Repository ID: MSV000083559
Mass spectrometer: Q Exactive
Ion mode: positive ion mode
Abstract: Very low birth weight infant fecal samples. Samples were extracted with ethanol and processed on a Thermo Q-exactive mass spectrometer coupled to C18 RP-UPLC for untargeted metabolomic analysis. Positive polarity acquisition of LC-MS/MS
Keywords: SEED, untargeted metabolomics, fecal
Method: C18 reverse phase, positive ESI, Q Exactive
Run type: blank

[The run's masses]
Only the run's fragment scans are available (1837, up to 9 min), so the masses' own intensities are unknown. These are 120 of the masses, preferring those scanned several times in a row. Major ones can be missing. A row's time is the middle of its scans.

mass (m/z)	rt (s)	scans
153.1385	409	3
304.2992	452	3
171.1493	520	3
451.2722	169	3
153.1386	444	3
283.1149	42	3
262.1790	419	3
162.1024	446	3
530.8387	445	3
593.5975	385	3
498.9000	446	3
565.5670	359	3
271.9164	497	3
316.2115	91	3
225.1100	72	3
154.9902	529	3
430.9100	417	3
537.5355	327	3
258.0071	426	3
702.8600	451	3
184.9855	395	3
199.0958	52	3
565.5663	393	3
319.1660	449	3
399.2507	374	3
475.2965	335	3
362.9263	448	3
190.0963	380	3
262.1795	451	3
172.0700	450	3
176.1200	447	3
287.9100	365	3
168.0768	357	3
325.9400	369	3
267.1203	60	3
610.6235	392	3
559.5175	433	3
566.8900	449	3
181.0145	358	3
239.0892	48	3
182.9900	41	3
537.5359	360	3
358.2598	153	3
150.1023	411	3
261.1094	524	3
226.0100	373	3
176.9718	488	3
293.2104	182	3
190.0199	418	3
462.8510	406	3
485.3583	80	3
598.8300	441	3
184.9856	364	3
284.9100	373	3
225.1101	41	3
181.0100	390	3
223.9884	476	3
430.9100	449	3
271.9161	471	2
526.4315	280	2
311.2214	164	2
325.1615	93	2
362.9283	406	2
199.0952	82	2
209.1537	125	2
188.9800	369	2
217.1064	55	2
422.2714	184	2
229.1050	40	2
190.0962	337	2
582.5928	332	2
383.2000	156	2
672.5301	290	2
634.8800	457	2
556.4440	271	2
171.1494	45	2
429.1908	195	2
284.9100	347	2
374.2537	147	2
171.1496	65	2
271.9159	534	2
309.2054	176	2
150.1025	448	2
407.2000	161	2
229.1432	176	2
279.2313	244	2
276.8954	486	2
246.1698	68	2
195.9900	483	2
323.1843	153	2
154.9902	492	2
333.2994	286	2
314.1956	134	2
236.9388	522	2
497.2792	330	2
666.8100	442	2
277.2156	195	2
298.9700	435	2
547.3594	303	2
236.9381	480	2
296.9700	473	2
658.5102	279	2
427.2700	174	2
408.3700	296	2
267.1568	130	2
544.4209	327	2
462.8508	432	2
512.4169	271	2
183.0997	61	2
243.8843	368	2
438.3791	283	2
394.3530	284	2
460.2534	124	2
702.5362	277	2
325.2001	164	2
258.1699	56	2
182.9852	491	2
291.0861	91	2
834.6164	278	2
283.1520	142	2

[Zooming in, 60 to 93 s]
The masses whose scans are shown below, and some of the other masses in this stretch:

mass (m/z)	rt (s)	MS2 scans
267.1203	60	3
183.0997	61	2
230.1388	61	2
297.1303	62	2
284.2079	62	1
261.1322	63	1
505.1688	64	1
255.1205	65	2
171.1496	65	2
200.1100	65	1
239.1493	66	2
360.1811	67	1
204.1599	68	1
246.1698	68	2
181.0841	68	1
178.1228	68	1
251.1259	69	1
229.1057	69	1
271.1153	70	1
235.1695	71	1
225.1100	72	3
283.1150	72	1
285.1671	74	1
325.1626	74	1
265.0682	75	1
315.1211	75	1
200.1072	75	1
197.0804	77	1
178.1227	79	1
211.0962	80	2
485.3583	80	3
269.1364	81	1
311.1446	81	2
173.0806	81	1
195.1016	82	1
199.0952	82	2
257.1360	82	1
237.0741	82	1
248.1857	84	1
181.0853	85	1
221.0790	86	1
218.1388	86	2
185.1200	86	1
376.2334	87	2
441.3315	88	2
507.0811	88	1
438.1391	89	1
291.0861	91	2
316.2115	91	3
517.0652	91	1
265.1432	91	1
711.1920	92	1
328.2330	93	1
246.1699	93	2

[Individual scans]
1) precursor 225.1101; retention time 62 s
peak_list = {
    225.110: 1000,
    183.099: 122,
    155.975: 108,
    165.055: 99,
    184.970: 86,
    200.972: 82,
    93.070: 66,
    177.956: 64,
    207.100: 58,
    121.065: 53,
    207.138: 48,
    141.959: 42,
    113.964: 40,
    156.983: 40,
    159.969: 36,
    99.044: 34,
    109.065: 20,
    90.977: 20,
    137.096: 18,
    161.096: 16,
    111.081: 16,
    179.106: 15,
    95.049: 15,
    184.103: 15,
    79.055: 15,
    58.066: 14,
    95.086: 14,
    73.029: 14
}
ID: Tentative composition C10H18NaO4+. A better scan would help confirm this.

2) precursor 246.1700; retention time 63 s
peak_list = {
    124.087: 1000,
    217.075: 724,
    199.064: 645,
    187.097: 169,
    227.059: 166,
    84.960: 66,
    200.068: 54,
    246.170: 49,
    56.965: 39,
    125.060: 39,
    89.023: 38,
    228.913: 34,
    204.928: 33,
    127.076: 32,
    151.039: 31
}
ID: Composition C12H24NO4+; not identified further. A better scan would help confirm this. Some main peaks are unassigned, so the spectrum may be mixed.

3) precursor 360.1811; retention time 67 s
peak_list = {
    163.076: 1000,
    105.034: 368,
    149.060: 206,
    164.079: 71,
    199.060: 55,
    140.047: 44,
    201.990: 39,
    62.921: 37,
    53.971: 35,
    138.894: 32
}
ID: [M+NH4]+ of C20H22O5; best candidate, uncertain: Di(propylene glycol) dibenzoate, CC(COCC(C)OC(=O)c1ccccc1)OC(=O)c1ccccc1. Estimated probability 0.61. Class: Benzene and substituted derivatives.
Assigned peaks: 105.034 C7H5O+; 149.060 C9H9O2+; 163.076 C10H11O2+; 199.060 C9H11O5+
Ranked candidates for C20H22O5 [M+NH4]+: Di(propylene glycol) dibenzoate, CC(COCC(C)OC(=O)c1ccccc1)OC(=O)c1ccccc1 (0.61); 2-(2-benzoyloxypropoxy)propyl benzoate, CC(COC(=O)c1ccccc1)OCC(C)OC(=O)c1ccccc1 (0.14); 2-(1-benzoyloxypropan-2-yloxy)propyl benzoate, CC(COC(=O)c1ccccc1)OC(C)COC(=O)c1ccccc1 (0.06); 3-(3-benzoyloxypropoxy)propyl benzoate, O=C(OCCCOCCCOC(=O)c1ccccc1)c1ccccc1 (0.04); none of these (0.15)

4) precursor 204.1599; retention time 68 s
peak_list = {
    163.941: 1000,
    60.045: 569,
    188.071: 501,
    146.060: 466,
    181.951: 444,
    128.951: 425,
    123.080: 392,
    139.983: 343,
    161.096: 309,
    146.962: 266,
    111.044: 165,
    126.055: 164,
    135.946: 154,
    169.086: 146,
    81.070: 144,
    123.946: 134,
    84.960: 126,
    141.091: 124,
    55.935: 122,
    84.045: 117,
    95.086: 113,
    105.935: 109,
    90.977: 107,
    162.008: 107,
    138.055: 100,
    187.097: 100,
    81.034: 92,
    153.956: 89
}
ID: Composition C10H22NO3+; not identified further. A better scan would help confirm this. Some main peaks are unassigned, so the spectrum may be mixed.

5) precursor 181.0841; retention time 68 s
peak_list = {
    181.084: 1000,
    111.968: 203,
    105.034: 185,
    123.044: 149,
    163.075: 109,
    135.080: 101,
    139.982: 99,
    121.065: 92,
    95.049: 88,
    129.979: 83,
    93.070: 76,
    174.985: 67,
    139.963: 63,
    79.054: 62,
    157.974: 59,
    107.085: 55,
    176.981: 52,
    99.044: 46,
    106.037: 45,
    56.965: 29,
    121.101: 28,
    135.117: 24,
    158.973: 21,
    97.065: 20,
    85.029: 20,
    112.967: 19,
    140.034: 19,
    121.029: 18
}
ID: Low-mass fragments fit 121.101 C9H13+, 107.085 C8H11+, 93.070 C7H9+, 85.029 C4H5O2+.

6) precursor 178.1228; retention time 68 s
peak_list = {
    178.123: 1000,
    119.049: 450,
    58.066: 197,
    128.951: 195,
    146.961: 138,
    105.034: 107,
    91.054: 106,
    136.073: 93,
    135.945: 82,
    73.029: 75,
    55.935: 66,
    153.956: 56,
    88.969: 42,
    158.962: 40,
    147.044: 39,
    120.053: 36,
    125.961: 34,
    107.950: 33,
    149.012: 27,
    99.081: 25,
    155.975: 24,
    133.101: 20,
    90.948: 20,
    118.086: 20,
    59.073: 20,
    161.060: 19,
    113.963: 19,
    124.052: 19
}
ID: Likely formula C11H16NO ([M]+, ion C11H16NO+). Estimated probability 0.82.
Assigned peaks: 58.066 C3H8N+; 91.054 C7H7+ (C4H9NO lost); 99.081 C6H11O+ (C5H5N lost); 105.034 C7H5O+ (C4H11N lost); 119.049 C8H7O+ (C3H9N lost); 133.101 C10H13+ (CH3NO lost); 178.123 C11H16NO+ precursor
Ranked candidates for C11H16NO [M]+: trimethyl(phenacyl)azanium, C[N+](C)(C)CC(=O)c1ccccc1 (0.51); none of these (0.49)

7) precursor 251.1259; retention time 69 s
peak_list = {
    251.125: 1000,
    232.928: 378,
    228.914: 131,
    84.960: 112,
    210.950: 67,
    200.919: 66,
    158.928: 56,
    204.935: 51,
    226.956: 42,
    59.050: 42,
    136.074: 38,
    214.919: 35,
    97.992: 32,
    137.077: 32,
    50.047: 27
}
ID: Likely inorganic or metal-containing ion. Estimated probability 0.80.

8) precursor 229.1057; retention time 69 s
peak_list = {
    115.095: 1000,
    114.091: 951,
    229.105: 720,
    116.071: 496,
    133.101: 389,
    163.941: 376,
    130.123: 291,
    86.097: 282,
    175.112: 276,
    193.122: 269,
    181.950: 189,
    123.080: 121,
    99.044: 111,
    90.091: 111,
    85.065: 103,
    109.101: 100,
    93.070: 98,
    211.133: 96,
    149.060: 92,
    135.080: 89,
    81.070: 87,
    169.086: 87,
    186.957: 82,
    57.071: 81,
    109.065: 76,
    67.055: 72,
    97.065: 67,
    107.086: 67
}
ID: Low-mass fragments fit 109.101 C8H13+, 107.086 C8H11+, 93.070 C7H9+, 90.091 C4H12NO+, 86.097 C5H12N+, 81.070 C6H9+, 67.055 C5H7+, 57.071 C4H9+. Possible markers: 86.097 (leucine or isoleucine immonium).

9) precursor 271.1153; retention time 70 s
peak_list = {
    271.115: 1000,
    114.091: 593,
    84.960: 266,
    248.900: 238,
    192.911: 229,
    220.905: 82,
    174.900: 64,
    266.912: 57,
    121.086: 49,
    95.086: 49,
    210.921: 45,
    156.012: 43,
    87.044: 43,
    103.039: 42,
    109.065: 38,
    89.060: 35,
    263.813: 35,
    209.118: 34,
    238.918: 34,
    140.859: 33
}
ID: Tentative composition C11H20NaO6+.

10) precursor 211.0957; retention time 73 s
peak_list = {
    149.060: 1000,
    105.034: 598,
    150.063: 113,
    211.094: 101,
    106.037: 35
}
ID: Tentatively 2-(2-Hydroxyethoxy)ethyl benzoate, O=C(OCCOCCO)c1ccccc1 or a related isomer (C11H14O4, [M+H]+). Estimated probability 0.52. Class: Benzene and substituted derivatives.
Assigned peaks: 105.034 C7H5O+; 149.060 C9H9O2+ (C2H6O2 lost); 211.094 C11H15O4+ precursor
Ranked candidates for C11H14O4 [M+H]+: 2-(2-Hydroxyethoxy)ethyl benzoate, O=C(OCCOCCO)c1ccccc1 (0.44); none of these (0.56)

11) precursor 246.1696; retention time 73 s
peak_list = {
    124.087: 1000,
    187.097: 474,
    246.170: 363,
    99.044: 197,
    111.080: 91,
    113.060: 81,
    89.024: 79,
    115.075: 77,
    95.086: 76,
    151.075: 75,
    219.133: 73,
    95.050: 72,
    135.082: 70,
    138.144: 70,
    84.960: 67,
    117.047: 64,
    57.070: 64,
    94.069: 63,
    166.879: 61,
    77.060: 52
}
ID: Composition C12H24NO4+; not identified further. A better scan would help confirm this.

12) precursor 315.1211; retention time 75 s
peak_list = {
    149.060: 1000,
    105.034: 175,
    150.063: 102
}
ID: Likely Diethylene glycol dibenzoate, O=C(OCCOCCOC(=O)c1ccccc1)c1ccccc1 (C18H18O5, [M+H]+). Estimated probability 0.84.
Assigned peaks: 105.034 C7H5O+ benzoyl; 149.060 C9H9O2+ (piece *CCOC(=O)c1ccccc1)
Ranked candidates for C18H18O5 [M+H]+: Diethylene glycol dibenzoate, O=C(OCCOCCOC(=O)c1ccccc1)c1ccccc1 (0.84); none of these (0.16)

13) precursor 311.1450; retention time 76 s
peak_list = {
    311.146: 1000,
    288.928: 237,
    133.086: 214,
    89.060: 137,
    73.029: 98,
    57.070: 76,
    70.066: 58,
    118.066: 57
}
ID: Low-mass fragments fit 118.066 C8H8N+, 89.060 C4H9O2+, 73.029 C3H5O2+, 70.066 C4H8N+, 57.070 C4H9+. Possible markers: 89.060 (polyethylene glycol unit), 70.066 (proline immonium).

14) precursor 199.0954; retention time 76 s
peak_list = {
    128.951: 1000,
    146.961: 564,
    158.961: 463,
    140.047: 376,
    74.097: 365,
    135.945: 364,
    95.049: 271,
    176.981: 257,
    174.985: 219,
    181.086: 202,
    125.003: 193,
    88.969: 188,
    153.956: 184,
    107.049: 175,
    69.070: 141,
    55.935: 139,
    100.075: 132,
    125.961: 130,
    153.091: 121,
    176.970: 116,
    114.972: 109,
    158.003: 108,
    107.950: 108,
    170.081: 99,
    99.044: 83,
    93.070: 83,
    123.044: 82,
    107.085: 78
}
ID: Composition C10H15O4+; not identified further. A better scan would help confirm this. Some main peaks are unassigned, so the spectrum may be mixed.

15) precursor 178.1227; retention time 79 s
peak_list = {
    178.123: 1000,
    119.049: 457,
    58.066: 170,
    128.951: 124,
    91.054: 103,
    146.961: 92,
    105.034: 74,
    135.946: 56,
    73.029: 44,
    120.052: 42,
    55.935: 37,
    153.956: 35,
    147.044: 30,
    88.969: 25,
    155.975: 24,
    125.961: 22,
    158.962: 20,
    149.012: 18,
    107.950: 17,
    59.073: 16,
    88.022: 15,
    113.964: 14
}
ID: Likely formula C11H16NO ([M]+, ion C11H16NO+). Estimated probability 0.83.
Assigned peaks: 58.066 C3H8N+; 91.054 C7H7+ (C4H9NO lost); 105.034 C7H5O+ (C4H11N lost); 119.049 C8H7O+ (C3H9N lost); 178.123 C11H16NO+ precursor
Ranked candidates for C11H16NO [M]+: trimethyl(phenacyl)azanium, C[N+](C)(C)CC(=O)c1ccccc1 (0.52); none of these (0.48)

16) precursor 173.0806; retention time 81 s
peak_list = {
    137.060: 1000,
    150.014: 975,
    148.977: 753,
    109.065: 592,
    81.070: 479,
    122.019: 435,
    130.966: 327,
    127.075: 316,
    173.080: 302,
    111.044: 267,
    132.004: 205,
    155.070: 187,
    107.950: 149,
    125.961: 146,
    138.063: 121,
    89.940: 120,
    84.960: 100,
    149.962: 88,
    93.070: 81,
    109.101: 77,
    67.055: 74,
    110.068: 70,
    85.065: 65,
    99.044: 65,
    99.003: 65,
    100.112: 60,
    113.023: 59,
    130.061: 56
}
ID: Composition C8H13O4+; not identified further. A better scan would help confirm this. Some main peaks are unassigned, so the spectrum may be mixed.

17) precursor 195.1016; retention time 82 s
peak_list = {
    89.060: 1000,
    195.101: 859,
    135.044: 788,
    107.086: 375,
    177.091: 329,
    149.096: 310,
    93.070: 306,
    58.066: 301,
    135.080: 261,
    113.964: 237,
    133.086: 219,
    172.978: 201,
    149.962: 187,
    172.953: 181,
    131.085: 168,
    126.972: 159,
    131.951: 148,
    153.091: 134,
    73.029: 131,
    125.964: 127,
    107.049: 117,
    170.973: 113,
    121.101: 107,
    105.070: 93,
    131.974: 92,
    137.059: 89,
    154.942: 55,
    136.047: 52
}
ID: Likely formula C11H14O3 ([M+H]+, ion C11H15O3+). Estimated probability 0.84.
Assigned peaks: 73.029 C3H5O2+; 93.070 C7H9+; 105.070 C8H9+ (C3H6O3 lost); 107.049 C7H7O+ (C4H8O2 lost); 107.086 C8H11+ (C3H4O3 lost); 121.101 C9H13+ (C2H2O3 lost); 131.085 C10H11+ (CH2O2 + H2O lost); 135.044 C8H7O2+ (C3H8O lost); 135.080 C9H11O+ (C2H4O2 lost); 137.059 C8H9O2+ (C3H6O lost); 149.096 C10H13O+ (CH2O2 lost); 153.091 C9H13O2+ (C2H2O lost); 177.091 C11H13O2+ (H2O lost); 195.101 C11H15O3+ precursor

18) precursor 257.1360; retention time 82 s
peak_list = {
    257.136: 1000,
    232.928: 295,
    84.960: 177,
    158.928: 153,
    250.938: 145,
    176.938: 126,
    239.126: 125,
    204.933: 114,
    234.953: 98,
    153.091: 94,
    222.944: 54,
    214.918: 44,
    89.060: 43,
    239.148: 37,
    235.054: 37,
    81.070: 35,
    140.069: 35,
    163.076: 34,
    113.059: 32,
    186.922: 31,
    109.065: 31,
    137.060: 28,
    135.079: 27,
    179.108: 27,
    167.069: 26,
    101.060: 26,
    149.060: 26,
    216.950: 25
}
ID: Losses from the precursor: H2O to 239.126. Low-mass fragments fit 89.060 C4H9O2+, 81.070 C6H9+.

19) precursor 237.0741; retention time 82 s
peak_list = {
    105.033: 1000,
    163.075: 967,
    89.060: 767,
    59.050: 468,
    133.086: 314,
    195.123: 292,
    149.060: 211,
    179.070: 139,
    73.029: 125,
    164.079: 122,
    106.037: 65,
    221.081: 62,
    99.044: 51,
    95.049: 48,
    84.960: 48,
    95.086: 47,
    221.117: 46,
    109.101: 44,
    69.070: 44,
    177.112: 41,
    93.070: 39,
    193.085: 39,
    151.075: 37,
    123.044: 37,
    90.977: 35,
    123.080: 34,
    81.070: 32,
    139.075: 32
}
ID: Tentative composition C10H14NaO5+. Estimated probability 0.56.
Assigned peaks: 59.050 C3H7O+; 69.070 C5H9+; 73.029 C3H5O2+; 89.060 C4H9O2+; 95.049 C6H7O+; 95.086 C7H11+; 99.044 C5H7O2+; 105.033 C7H5O+; 109.101 C8H13+; 133.086 C6H13O3+; 149.060 C9H9O2+; 163.075 C10H11O2+; 179.070 C10H11O3+

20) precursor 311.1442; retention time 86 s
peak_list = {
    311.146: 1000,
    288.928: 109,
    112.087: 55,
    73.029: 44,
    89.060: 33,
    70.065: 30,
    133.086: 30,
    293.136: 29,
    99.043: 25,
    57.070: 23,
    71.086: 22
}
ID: Low-mass fragments fit 89.060 C4H9O2+, 73.029 C3H5O2+, 71.086 C5H11+, 70.065 C4H8N+, 57.070 C4H9+. Possible markers: 89.060 (polyethylene glycol unit), 70.065 (proline immonium).

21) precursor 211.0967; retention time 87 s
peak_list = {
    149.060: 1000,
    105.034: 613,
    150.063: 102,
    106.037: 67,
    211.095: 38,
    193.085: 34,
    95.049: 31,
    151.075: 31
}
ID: Tentatively 2-(2-Hydroxyethoxy)ethyl benzoate, O=C(OCCOCCO)c1ccccc1 or a related isomer (C11H14O4, [M+H]+). Estimated probability 0.52. Class: Benzene and substituted derivatives.
Assigned peaks: 105.034 C7H5O+; 149.060 C9H9O2+ (C2H6O2 lost); 211.095 C11H15O4+ precursor
Ranked candidates for C11H14O4 [M+H]+: 2-(2-Hydroxyethoxy)ethyl benzoate, O=C(OCCOCCO)c1ccccc1 (0.22); none of these (0.78)

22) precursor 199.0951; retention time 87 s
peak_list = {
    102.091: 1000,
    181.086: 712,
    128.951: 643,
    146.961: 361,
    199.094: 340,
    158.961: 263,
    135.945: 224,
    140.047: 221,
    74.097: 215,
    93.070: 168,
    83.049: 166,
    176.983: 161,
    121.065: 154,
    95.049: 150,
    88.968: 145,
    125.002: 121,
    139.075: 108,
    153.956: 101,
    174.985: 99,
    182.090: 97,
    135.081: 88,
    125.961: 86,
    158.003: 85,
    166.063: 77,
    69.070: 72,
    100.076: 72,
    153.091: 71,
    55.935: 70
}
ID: Tentative composition C10H15O4+. A better scan would help confirm this. Some main peaks are unassigned, so the spectrum may be mixed.

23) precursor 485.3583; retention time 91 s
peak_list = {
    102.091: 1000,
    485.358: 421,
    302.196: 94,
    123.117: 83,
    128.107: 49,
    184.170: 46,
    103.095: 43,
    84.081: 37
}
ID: Likely CC1(C)CC(OC(=O)CCC(=O)OC2CC(C)(C)N(CCO)C(C)(C)C2)CC(C)(C)N1CCO (C26H48N2O6, [M+H]+). Estimated probability 0.72. Class: Piperidines.
Assigned peaks: 102.091 C5H12NO+; 123.117 C9H15+; 128.107 C7H14NO+; 184.170 C11H22NO+ (piece *C1CC(C)(C)N(CCO)C(C)(C)C1); 302.196 C15H28NO5+ (piece *OC(=O)CCC(=O)OC1CC(C)(C)N(CCO)C(C)(C)C1); 485.358 C26H49N2O6+ precursor
Ranked candidates for C26H48N2O6 [M+H]+: CC1(C)CC(OC(=O)CCC(=O)OC2CC(C)(C)N(CCO)C(C)(C)C2)CC(C)(C)N1CCO (0.72); CCON1C(C)(C)CC(OC(=O)CCC(=O)OC2CC(C)(C)N(OCC)C(C)(C)C2)CC1(C)C (0.04); none of these (0.24)

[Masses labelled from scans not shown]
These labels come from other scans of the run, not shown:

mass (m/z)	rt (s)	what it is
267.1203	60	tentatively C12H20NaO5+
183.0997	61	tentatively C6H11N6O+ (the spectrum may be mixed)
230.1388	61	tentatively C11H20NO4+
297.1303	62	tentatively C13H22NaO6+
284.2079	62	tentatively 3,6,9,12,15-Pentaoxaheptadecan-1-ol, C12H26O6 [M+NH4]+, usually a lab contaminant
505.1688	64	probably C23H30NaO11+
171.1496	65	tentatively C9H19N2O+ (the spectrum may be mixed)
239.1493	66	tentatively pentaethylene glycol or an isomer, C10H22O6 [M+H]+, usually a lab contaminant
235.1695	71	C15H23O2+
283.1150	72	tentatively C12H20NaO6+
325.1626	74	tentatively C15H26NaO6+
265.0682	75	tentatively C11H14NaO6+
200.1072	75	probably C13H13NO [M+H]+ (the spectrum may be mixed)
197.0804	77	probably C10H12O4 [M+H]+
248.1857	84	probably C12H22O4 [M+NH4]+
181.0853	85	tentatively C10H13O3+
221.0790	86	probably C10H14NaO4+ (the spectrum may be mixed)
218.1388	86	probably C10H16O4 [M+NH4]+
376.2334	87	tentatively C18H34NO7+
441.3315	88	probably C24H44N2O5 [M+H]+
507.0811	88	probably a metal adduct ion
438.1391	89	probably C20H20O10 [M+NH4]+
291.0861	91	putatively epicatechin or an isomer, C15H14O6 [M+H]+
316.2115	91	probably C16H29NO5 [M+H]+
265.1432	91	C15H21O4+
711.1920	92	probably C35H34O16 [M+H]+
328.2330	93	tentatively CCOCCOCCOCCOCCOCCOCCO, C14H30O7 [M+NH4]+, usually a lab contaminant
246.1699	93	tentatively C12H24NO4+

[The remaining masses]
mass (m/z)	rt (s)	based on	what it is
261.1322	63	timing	probably [M+Na]+ of the molecule that gives 239.1493 (tentatively pentaethylene glycol or an isomer), usually a lab contaminant
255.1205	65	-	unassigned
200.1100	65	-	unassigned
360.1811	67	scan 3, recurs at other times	tentatively Di(propylene glycol) dibenzoate, C20H22O5 [M+NH4]+, usually a lab contaminant (perhaps background, or a peak's tail)
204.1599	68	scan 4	probably C10H22NO3+ (the spectrum may be mixed)
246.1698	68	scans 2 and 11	probably C12H24NO4+ (the spectrum may be mixed)
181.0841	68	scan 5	unassigned
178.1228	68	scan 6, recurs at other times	probably C11H16NO [M]+ (perhaps background, or a peak's tail)
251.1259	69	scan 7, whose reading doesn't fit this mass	unassigned
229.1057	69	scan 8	unassigned
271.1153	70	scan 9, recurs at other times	tentatively C11H20NaO6+ (perhaps background, or a peak's tail)
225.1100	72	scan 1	tentatively C10H18NaO4+
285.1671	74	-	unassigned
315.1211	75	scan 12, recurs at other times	likely Diethylene glycol dibenzoate, C18H18O5 [M+H]+, usually a lab contaminant (perhaps background, or a peak's tail)
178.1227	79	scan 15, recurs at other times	probably C11H16NO [M]+ (perhaps background, or a peak's tail)
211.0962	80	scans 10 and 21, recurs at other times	tentatively 2-(2-Hydroxyethoxy)ethyl benzoate or an isomer, C11H14O4 [M+H]+, usually a lab contaminant (perhaps background, or a peak's tail)
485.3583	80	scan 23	likely CC1(C)CC(OC(=O)CCC(=O)OC2CC(C)(C)N(CCO)C(C)(C)C2)CC(C)(C)N1CCO, C26H48N2O6 [M+H]+, usually a lab contaminant
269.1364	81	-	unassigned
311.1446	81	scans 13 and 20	unassigned
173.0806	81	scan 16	probably C8H13O4+ (the spectrum may be mixed)
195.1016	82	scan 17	probably C11H14O3 [M+H]+
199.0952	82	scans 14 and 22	probably C10H15O4+ (the spectrum may be mixed)
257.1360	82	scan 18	unassigned
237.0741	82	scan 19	tentatively C10H14NaO5+
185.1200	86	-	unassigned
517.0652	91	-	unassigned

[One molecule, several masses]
- At 66 s, 2 masses probably come from one molecule, tentatively pentaethylene glycol or an isomer (C10H22O6), usually a lab contaminant: 239.1493 [M+H]+ and 261.1322 [M+Na]+.